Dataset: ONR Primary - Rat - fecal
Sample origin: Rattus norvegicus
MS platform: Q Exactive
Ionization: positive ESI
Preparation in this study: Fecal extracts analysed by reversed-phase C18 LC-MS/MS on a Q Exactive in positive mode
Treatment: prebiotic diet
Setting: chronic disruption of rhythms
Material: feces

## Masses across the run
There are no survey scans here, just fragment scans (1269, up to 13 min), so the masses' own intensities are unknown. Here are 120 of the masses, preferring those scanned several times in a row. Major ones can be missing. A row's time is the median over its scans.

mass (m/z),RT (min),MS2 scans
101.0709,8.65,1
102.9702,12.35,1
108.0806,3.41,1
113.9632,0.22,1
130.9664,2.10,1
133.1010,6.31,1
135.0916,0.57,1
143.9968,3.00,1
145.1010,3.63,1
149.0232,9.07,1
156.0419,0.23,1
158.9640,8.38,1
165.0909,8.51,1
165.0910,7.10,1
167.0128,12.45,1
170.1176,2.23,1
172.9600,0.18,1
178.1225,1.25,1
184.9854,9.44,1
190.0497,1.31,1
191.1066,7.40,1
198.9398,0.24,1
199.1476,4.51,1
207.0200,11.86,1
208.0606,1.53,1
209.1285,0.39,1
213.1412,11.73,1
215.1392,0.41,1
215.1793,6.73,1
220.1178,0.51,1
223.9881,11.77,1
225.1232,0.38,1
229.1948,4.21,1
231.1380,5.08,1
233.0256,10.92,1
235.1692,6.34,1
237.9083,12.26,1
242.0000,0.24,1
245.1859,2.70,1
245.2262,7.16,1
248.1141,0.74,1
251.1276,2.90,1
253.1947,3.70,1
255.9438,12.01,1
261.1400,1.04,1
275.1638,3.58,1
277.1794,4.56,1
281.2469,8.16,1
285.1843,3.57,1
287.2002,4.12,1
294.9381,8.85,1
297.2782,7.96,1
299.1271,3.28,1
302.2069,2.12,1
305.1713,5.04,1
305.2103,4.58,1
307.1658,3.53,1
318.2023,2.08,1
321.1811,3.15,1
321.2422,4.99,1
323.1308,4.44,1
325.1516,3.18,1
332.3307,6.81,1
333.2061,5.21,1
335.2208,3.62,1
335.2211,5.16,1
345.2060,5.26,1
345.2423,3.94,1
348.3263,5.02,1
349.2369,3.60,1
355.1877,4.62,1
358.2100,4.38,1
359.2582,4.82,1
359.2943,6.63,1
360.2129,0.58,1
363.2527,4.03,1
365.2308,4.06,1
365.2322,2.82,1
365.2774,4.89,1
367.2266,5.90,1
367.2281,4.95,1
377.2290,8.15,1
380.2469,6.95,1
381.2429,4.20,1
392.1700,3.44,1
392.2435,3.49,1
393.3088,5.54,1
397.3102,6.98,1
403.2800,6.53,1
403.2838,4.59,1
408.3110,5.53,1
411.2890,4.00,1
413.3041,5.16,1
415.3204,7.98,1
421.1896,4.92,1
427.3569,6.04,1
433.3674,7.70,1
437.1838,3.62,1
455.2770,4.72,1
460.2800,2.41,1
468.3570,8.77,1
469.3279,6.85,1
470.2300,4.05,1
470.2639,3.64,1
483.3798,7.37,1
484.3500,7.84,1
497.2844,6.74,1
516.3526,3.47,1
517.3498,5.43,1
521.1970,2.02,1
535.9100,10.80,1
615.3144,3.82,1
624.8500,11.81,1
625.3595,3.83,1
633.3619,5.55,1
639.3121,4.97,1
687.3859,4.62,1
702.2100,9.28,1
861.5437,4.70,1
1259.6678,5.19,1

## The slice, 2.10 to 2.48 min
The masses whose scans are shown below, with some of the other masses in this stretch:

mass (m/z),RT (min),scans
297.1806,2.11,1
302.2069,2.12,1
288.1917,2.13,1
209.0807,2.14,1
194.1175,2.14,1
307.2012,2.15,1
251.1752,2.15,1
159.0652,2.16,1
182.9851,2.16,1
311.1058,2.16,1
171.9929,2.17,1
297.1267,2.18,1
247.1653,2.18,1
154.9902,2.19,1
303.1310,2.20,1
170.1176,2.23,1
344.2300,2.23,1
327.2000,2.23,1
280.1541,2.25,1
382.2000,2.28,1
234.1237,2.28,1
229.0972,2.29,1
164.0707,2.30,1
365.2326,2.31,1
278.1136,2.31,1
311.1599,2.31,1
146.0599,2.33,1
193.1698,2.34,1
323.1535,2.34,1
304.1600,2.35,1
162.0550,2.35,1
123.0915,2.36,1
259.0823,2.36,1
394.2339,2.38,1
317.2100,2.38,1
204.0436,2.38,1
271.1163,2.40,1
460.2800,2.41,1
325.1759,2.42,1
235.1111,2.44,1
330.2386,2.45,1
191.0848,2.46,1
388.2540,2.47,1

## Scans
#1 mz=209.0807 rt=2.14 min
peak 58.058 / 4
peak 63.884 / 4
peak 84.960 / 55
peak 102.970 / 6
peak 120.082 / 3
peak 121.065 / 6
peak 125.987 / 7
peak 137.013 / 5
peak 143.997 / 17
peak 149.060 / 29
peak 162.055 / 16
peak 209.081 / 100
Best ion formula, uncertain: C11H13O4+. A better scan would help confirm this.

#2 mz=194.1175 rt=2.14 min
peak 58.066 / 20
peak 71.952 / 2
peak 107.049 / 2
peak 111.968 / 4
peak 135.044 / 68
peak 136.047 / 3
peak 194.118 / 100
Tentatively (4-carboxyphenyl)methyl-trimethylazanium, C[N+](C)(C)Cc1ccc(C(=O)O)cc1 or a related isomer (C11H16NO2, [M]+).
Assigned peaks:
- 58.066 = C3H8N+
- 135.044 = C8H7O2+ loss of C3H9N
- 194.118 = C11H16NO2+ (precursor)
Chance of each structure for C11H16NO2 [M]+:
- (4-carboxyphenyl)methyl-trimethylazanium, C[N+](C)(C)Cc1ccc(C(=O)O)cc1 0.48
- (3-carboxyphenyl)methyl-trimethylazanium, C[N+](C)(C)Cc1cccc(C(=O)O)c1 0.06
- none of these 0.46

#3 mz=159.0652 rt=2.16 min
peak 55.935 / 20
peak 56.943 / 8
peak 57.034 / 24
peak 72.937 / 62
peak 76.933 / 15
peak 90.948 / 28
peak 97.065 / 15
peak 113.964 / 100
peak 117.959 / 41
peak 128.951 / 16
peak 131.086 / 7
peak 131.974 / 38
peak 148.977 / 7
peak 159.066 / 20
Best ion formula, uncertain: C7H11O4+. The call may need more than this one scan. Much of the strong signal is not assigned to this ion.

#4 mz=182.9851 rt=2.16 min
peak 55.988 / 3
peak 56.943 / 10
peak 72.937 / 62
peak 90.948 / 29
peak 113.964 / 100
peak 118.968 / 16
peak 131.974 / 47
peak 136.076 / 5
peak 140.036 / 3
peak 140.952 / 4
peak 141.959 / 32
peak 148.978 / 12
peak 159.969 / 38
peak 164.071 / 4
Likely inorganic or metal-containing ion.

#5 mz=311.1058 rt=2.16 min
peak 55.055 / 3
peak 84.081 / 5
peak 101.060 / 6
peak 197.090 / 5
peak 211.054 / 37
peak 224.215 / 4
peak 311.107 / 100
Tentative formulas, best first: C14H19N2O4S+, score 0.41. Low-mass fragments fit 101.060 C5H9O2+, 84.081 C5H10N+, 55.055 C4H7+.

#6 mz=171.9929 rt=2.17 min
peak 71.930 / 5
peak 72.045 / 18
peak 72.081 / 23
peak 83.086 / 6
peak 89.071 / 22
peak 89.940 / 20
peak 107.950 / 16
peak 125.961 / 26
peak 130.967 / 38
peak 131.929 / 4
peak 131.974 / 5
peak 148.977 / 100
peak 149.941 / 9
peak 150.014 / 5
Likely inorganic or metal-containing ion.

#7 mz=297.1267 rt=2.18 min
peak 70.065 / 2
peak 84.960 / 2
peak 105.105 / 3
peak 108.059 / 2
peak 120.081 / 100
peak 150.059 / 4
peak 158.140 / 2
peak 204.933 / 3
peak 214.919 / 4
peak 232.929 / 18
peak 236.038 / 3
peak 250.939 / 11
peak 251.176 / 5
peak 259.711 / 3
[M+H]+ of C14H20N2O3S; probably H-Phe-Met-OH, CSCCC(NC(=O)C(N)Cc1ccccc1)C(=O)O or a near isomer. Class: Carboxylic acids and derivatives.
Assigned peaks:
- 120.081 = C8H10N+

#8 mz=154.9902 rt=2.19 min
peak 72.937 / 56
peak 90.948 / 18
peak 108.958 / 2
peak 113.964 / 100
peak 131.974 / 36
Likely inorganic or metal-containing ion.

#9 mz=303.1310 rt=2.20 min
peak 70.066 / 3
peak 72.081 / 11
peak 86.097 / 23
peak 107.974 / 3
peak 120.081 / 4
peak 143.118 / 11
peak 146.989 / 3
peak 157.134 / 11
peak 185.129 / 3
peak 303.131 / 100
[M+Na]+ of C14H20N2O4; probably Tyrosyl-Valine, CC(C)C(NC(=O)C(N)Cc1ccc(O)cc1)C(=O)O or a near isomer. Class: Carboxylic acids and derivatives. This ion alone may not settle the call.
Assigned peaks:
- 70.066 = C4H8N+
- 72.081 = C4H10N+
- 86.097 = C5H12N+
- 120.081 = C8H10N+
- 143.118 = C7H15N2O+
- 157.134 = C8H17N2O+
- 185.129 = C9H17N2O2+
- 303.131 = C14H20N2NaO4+ (precursor)

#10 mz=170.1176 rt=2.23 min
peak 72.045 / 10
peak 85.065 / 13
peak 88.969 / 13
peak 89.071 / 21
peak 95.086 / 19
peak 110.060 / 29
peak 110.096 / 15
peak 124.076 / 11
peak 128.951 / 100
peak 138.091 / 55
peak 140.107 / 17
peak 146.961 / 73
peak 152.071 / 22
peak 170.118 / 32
C9H16NO2+; most likely C9H15NO2 as [M+H]+. No structure assigned. Much of the strong signal is not assigned to this ion.

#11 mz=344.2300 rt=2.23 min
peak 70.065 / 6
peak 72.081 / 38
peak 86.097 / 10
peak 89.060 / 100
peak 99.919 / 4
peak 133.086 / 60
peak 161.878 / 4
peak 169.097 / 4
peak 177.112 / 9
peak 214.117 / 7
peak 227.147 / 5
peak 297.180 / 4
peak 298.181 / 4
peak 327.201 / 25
Low-mass fragments fit 133.086 C6H13O3+, 89.060 C4H9O2+, 86.097 C5H12N+, 72.081 C4H10N+, 70.065 C4H8N+. Often a marker: 133.086 (polyethylene glycol unit), 89.060 (polyethylene glycol unit); isomers are possible.

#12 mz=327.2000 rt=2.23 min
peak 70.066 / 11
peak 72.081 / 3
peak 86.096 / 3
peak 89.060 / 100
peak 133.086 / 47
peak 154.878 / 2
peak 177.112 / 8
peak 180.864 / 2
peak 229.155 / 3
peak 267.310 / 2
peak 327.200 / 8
Low-mass fragments fit 133.086 C6H13O3+, 89.060 C4H9O2+, 70.066 C4H8N+. Often a marker: 133.086 (polyethylene glycol unit), 89.060 (polyethylene glycol unit); isomers are possible.

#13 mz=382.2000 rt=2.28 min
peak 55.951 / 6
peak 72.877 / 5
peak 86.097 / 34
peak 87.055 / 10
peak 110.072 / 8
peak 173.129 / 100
Low-mass fragments fit 173.129 C8H17N2O2+, 87.055 C3H7N2O+, 86.097 C5H12N+. Often a marker: 86.097 (leucine or isoleucine immonium); isomers are possible.

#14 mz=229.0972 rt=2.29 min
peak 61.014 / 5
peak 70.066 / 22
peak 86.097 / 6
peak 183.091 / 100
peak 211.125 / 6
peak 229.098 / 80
Best ion formula, uncertain: C13H13N2O2+.
Assigned peaks:
- 70.066 = C4H8N+
- 183.091 = C12H11N2+ loss of CH2O2
- 229.098 = C13H13N2O2+ (precursor)
Chance of each structure for C13H12N2O2 [M+H]+:
- CC1=NC(C(=O)O)Cc2c1[nH]c1ccccc21 0.32
- none of these 0.68

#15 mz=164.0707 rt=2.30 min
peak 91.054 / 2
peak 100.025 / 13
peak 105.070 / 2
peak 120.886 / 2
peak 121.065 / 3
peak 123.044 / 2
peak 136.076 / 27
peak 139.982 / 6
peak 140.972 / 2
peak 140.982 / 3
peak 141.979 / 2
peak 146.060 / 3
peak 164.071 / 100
Best ion formula, uncertain: C9H10NO2+. A better scan would help confirm this.
Assigned peaks:
- 91.054 = C7H7+ loss of C2H3NO2
- 105.070 = C8H9+ loss of CHNO2
- 121.065 = C8H9O+ loss of HNCO
- 123.044 = C7H7O2+ loss of C2H3N
- 136.076 = C8H10NO+ loss of CO
- 146.060 = C9H8NO+ loss of H2O
- 164.071 = C9H10NO2+ (precursor)
Chance of each structure for C9H9NO2 [M+H]+:
- CN1CC2=C(C(=O)CC=C2)C1=O 0.13
- O=CNC=Cc1ccc(O)cc1 0.11
- 4-(aziridin-1-yl)-5-methylcyclohexa-3,5-diene-1,2-dione, CC1=CC(=O)C(=O)C=C1N1CC1 0.05
- N-[(E)-2-(3-hydroxyphenyl)ethenyl]formamide, O=CNC=Cc1cccc(O)c1 0.05
- none of these 0.66

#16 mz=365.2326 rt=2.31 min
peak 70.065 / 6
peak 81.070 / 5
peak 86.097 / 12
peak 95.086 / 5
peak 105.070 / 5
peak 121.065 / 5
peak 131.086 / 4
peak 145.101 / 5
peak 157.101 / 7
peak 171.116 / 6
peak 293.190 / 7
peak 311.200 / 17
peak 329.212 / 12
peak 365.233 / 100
Precursor loses 2 H2O to 329.212, 3 H2O to 311.200. Low-mass fragments fit 171.116 C13H15+, 157.101 C12H13+, 145.101 C11H13+, 131.086 C10H11+, 121.065 C8H9O+, 105.070 C8H9+, 95.086 C7H11+, 86.097 C5H12N+, 81.070 C6H9+, 70.065 C4H8N+. Often a marker: 86.097 (leucine or isoleucine immonium), 70.065 (proline immonium); isomers are possible.

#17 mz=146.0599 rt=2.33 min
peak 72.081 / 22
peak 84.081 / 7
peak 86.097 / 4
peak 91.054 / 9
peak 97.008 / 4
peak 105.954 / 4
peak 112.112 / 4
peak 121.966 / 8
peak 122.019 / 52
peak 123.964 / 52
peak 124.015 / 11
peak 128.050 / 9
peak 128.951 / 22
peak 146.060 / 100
Best ion formula, uncertain: C9H8NO+. Much of the strong signal is not assigned to this ion.

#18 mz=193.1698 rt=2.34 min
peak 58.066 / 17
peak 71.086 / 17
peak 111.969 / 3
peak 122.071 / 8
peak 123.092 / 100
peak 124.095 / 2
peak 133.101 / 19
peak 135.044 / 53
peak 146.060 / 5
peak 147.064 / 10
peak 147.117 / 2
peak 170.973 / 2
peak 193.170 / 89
Best ion formula, uncertain: C12H21N2+.
Assigned peaks:
- 58.066 = C3H8N+
- 71.086 = C5H11+
- 123.092 = C7H11N2+ loss of C5H10
- 133.101 = C10H13+ loss of C2H8N2
- 193.170 = C12H21N2+ (precursor)

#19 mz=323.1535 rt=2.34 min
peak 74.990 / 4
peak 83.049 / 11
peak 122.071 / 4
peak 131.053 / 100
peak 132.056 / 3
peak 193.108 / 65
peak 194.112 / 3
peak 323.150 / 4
Tentative formulas, best first: C15H23N4O2S+, score 0.75. The first would be C15H22N4O2S as [M+H]+. Under C15H23N4O2S+: fragments: 193.108 C9H13N4O+, 131.053 C6H11OS+, 83.049 C5H7O+.

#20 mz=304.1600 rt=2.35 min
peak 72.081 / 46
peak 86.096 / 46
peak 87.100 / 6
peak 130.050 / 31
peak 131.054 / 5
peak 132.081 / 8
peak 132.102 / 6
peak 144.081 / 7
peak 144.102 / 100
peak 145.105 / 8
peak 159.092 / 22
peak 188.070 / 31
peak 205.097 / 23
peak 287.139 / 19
Low-mass fragments fit 159.092 C10H11N2+, 130.050 C5H8NO3+, 86.096 C5H12N+, 72.081 C4H10N+. Often a marker: 159.092 (tryptophan immonium), 86.096 (leucine or isoleucine immonium); isomers are possible.

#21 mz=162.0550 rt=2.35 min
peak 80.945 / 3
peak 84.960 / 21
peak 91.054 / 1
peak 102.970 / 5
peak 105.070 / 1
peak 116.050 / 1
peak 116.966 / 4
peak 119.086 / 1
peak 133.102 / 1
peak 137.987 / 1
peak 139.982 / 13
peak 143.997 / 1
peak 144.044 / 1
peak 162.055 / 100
Reads as magnesium adduct ion (MgC3H12N3OS+).

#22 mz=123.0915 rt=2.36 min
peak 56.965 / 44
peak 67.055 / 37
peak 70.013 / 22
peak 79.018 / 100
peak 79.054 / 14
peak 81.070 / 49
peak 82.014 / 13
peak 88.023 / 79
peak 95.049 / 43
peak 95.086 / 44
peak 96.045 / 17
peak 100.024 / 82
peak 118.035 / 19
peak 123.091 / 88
Best ion formula, uncertain: C7H11N2+. A better scan would help confirm this.

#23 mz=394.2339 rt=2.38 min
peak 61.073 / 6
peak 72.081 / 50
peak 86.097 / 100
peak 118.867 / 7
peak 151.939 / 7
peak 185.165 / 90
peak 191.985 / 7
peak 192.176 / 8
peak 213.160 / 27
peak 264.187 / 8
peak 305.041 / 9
Tentatively Leu-Val-Tyr, CC(C)CC(N)C(=O)NC(C(=O)NC(Cc1ccc(O)cc1)C(=O)O)C(C)C or a related isomer (C20H31N3O5, [M+H]+). Class: Polypeptides.
Assigned peaks:
- 72.081 = C4H10N+
- 86.097 = C5H12N+
- 185.165 = C10H21N2O+
- 192.176 = C13H22N+
- 213.160 = C11H21N2O2+
Chance of each structure for C20H31N3O5 [M+H]+:
- Leu-Val-Tyr, CC(C)CC(N)C(=O)NC(C(=O)NC(Cc1ccc(O)cc1)C(=O)O)C(C)C 0.41
- Ile-Val-Tyr, CCC(C)C(N)C(=O)NC(C(=O)NC(Cc1ccc(O)cc1)C(=O)O)C(C)C 0.12
- none of these 0.47

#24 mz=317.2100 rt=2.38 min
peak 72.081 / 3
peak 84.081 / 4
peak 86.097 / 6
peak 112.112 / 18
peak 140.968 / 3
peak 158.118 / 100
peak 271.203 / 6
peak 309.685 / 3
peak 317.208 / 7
Low-mass fragments fit 112.112 C7H14N+, 86.097 C5H12N+.

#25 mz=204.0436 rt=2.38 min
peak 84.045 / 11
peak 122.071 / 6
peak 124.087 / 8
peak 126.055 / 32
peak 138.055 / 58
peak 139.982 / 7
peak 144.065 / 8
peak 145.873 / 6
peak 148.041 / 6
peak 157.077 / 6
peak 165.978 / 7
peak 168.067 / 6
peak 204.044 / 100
Best ion formula, uncertain: C6H10N3O3S+. A better scan would help confirm this.

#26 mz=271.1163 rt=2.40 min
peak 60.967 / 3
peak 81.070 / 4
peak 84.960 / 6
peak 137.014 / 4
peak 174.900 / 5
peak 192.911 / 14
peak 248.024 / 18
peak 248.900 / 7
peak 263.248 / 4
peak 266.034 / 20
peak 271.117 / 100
Best ion formula, uncertain: C13H19O6+. A better scan would help confirm this.

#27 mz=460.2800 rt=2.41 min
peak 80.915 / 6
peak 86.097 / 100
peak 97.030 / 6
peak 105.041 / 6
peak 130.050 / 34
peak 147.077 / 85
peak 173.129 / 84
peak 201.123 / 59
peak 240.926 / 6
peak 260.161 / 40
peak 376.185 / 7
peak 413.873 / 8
Tentative formulas, best first: C25H38N3O5+, score 0.59. The first would be C25H37N3O5 as [M+H]+. Under C25H38N3O5+: assigned product ions: 260.161 C11H22N3O4+, 201.123 C9H17N2O3+, 173.129 C8H17N2O2+, 147.077 C5H11N2O3+, 130.050 C5H8NO3+, 86.097 C5H12N+.

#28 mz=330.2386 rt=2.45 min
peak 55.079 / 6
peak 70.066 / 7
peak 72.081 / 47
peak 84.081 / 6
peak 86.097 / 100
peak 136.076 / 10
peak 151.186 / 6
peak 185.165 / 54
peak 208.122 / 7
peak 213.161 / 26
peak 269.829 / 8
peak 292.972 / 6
C16H32N3O4+; most likely C16H31N3O4 as [M+H]+. No structure assigned.
Assigned peaks:
- 70.066 = C4H8N+
- 72.081 = C4H10N+
- 84.081 = C5H10N+
- 86.097 = C5H12N+
- 136.076 = C8H10NO+
- 185.165 = C10H21N2O+
- 213.161 = C11H21N2O2+
Chance of each structure for C16H31N3O4 [M+H]+:
- Leu-Val-Val, CC(C)CC(N)C(=O)NC(C(=O)NC(C(=O)O)C(C)C)C(C)C 0.11
- Ile-Val-Val, CCC(C)C(N)C(=O)NC(C(=O)NC(C(=O)O)C(C)C)C(C)C 0.05
- Val-Ile-Val, CCC(C)C(NC(=O)C(N)C(C)C)C(=O)NC(C(=O)O)C(C)C 0.05
- Val-Leu-Val, CC(C)CC(NC(=O)C(N)C(C)C)C(=O)NC(C(=O)O)C(C)C 0.03
- none of these 0.76

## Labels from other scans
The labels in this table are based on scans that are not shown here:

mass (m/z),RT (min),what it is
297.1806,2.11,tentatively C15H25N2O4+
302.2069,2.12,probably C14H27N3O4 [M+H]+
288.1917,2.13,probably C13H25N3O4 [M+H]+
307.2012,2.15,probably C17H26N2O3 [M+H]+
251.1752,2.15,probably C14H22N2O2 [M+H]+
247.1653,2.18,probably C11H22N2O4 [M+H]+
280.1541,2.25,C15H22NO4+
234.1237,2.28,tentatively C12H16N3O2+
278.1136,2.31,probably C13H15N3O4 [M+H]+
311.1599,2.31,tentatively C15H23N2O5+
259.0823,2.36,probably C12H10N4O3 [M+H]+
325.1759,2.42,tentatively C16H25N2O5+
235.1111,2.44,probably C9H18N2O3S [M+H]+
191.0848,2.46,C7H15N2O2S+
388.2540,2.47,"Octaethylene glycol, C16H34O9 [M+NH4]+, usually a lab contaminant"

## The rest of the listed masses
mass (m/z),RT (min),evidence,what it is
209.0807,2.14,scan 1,tentatively C11H13O4+
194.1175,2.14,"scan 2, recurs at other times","tentatively (4-carboxyphenyl)methyl-trimethylazanium or an isomer, C11H16NO2 [M]+, usually a lab contaminant (perhaps background, or a peak's tail)"
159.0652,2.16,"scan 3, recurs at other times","tentatively C7H11O4+ (the spectrum may be mixed) (perhaps background, or a peak's tail)"
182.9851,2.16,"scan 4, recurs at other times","probably an inorganic or metal-containing ion (perhaps background, or a peak's tail)"
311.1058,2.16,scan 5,unknown
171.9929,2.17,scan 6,probably an inorganic or metal-containing ion
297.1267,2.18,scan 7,"likely H-Phe-Met-OH or an isomer, C14H20N2O3S [M+H]+"
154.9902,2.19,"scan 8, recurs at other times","probably an inorganic or metal-containing ion (perhaps background, or a peak's tail)"
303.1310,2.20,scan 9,"likely Tyrosyl-Valine or an isomer, C14H20N2O4 [M+Na]+"
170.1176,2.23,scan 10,probably C9H15NO2 [M+H]+ (the spectrum may be mixed)
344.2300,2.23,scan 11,unknown
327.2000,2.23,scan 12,unknown
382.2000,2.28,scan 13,unknown
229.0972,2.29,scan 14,tentatively C13H13N2O2+
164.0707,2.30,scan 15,tentatively C9H10NO2+
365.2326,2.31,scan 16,unknown
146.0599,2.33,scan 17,tentatively C9H8NO+ (the spectrum may be mixed)
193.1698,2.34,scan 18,tentatively C12H21N2+
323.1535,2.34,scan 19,unknown
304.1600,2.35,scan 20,unknown
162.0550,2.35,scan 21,probably a magnesium adduct ion
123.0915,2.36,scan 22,tentatively C7H11N2+
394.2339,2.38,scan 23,"tentatively Leu-Val-Tyr or an isomer, C20H31N3O5 [M+H]+"
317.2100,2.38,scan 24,unknown
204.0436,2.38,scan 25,tentatively C6H10N3O3S+
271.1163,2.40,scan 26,tentatively C13H19O6+
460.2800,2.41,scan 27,unknown
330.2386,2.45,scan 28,probably C16H31N3O4 [M+H]+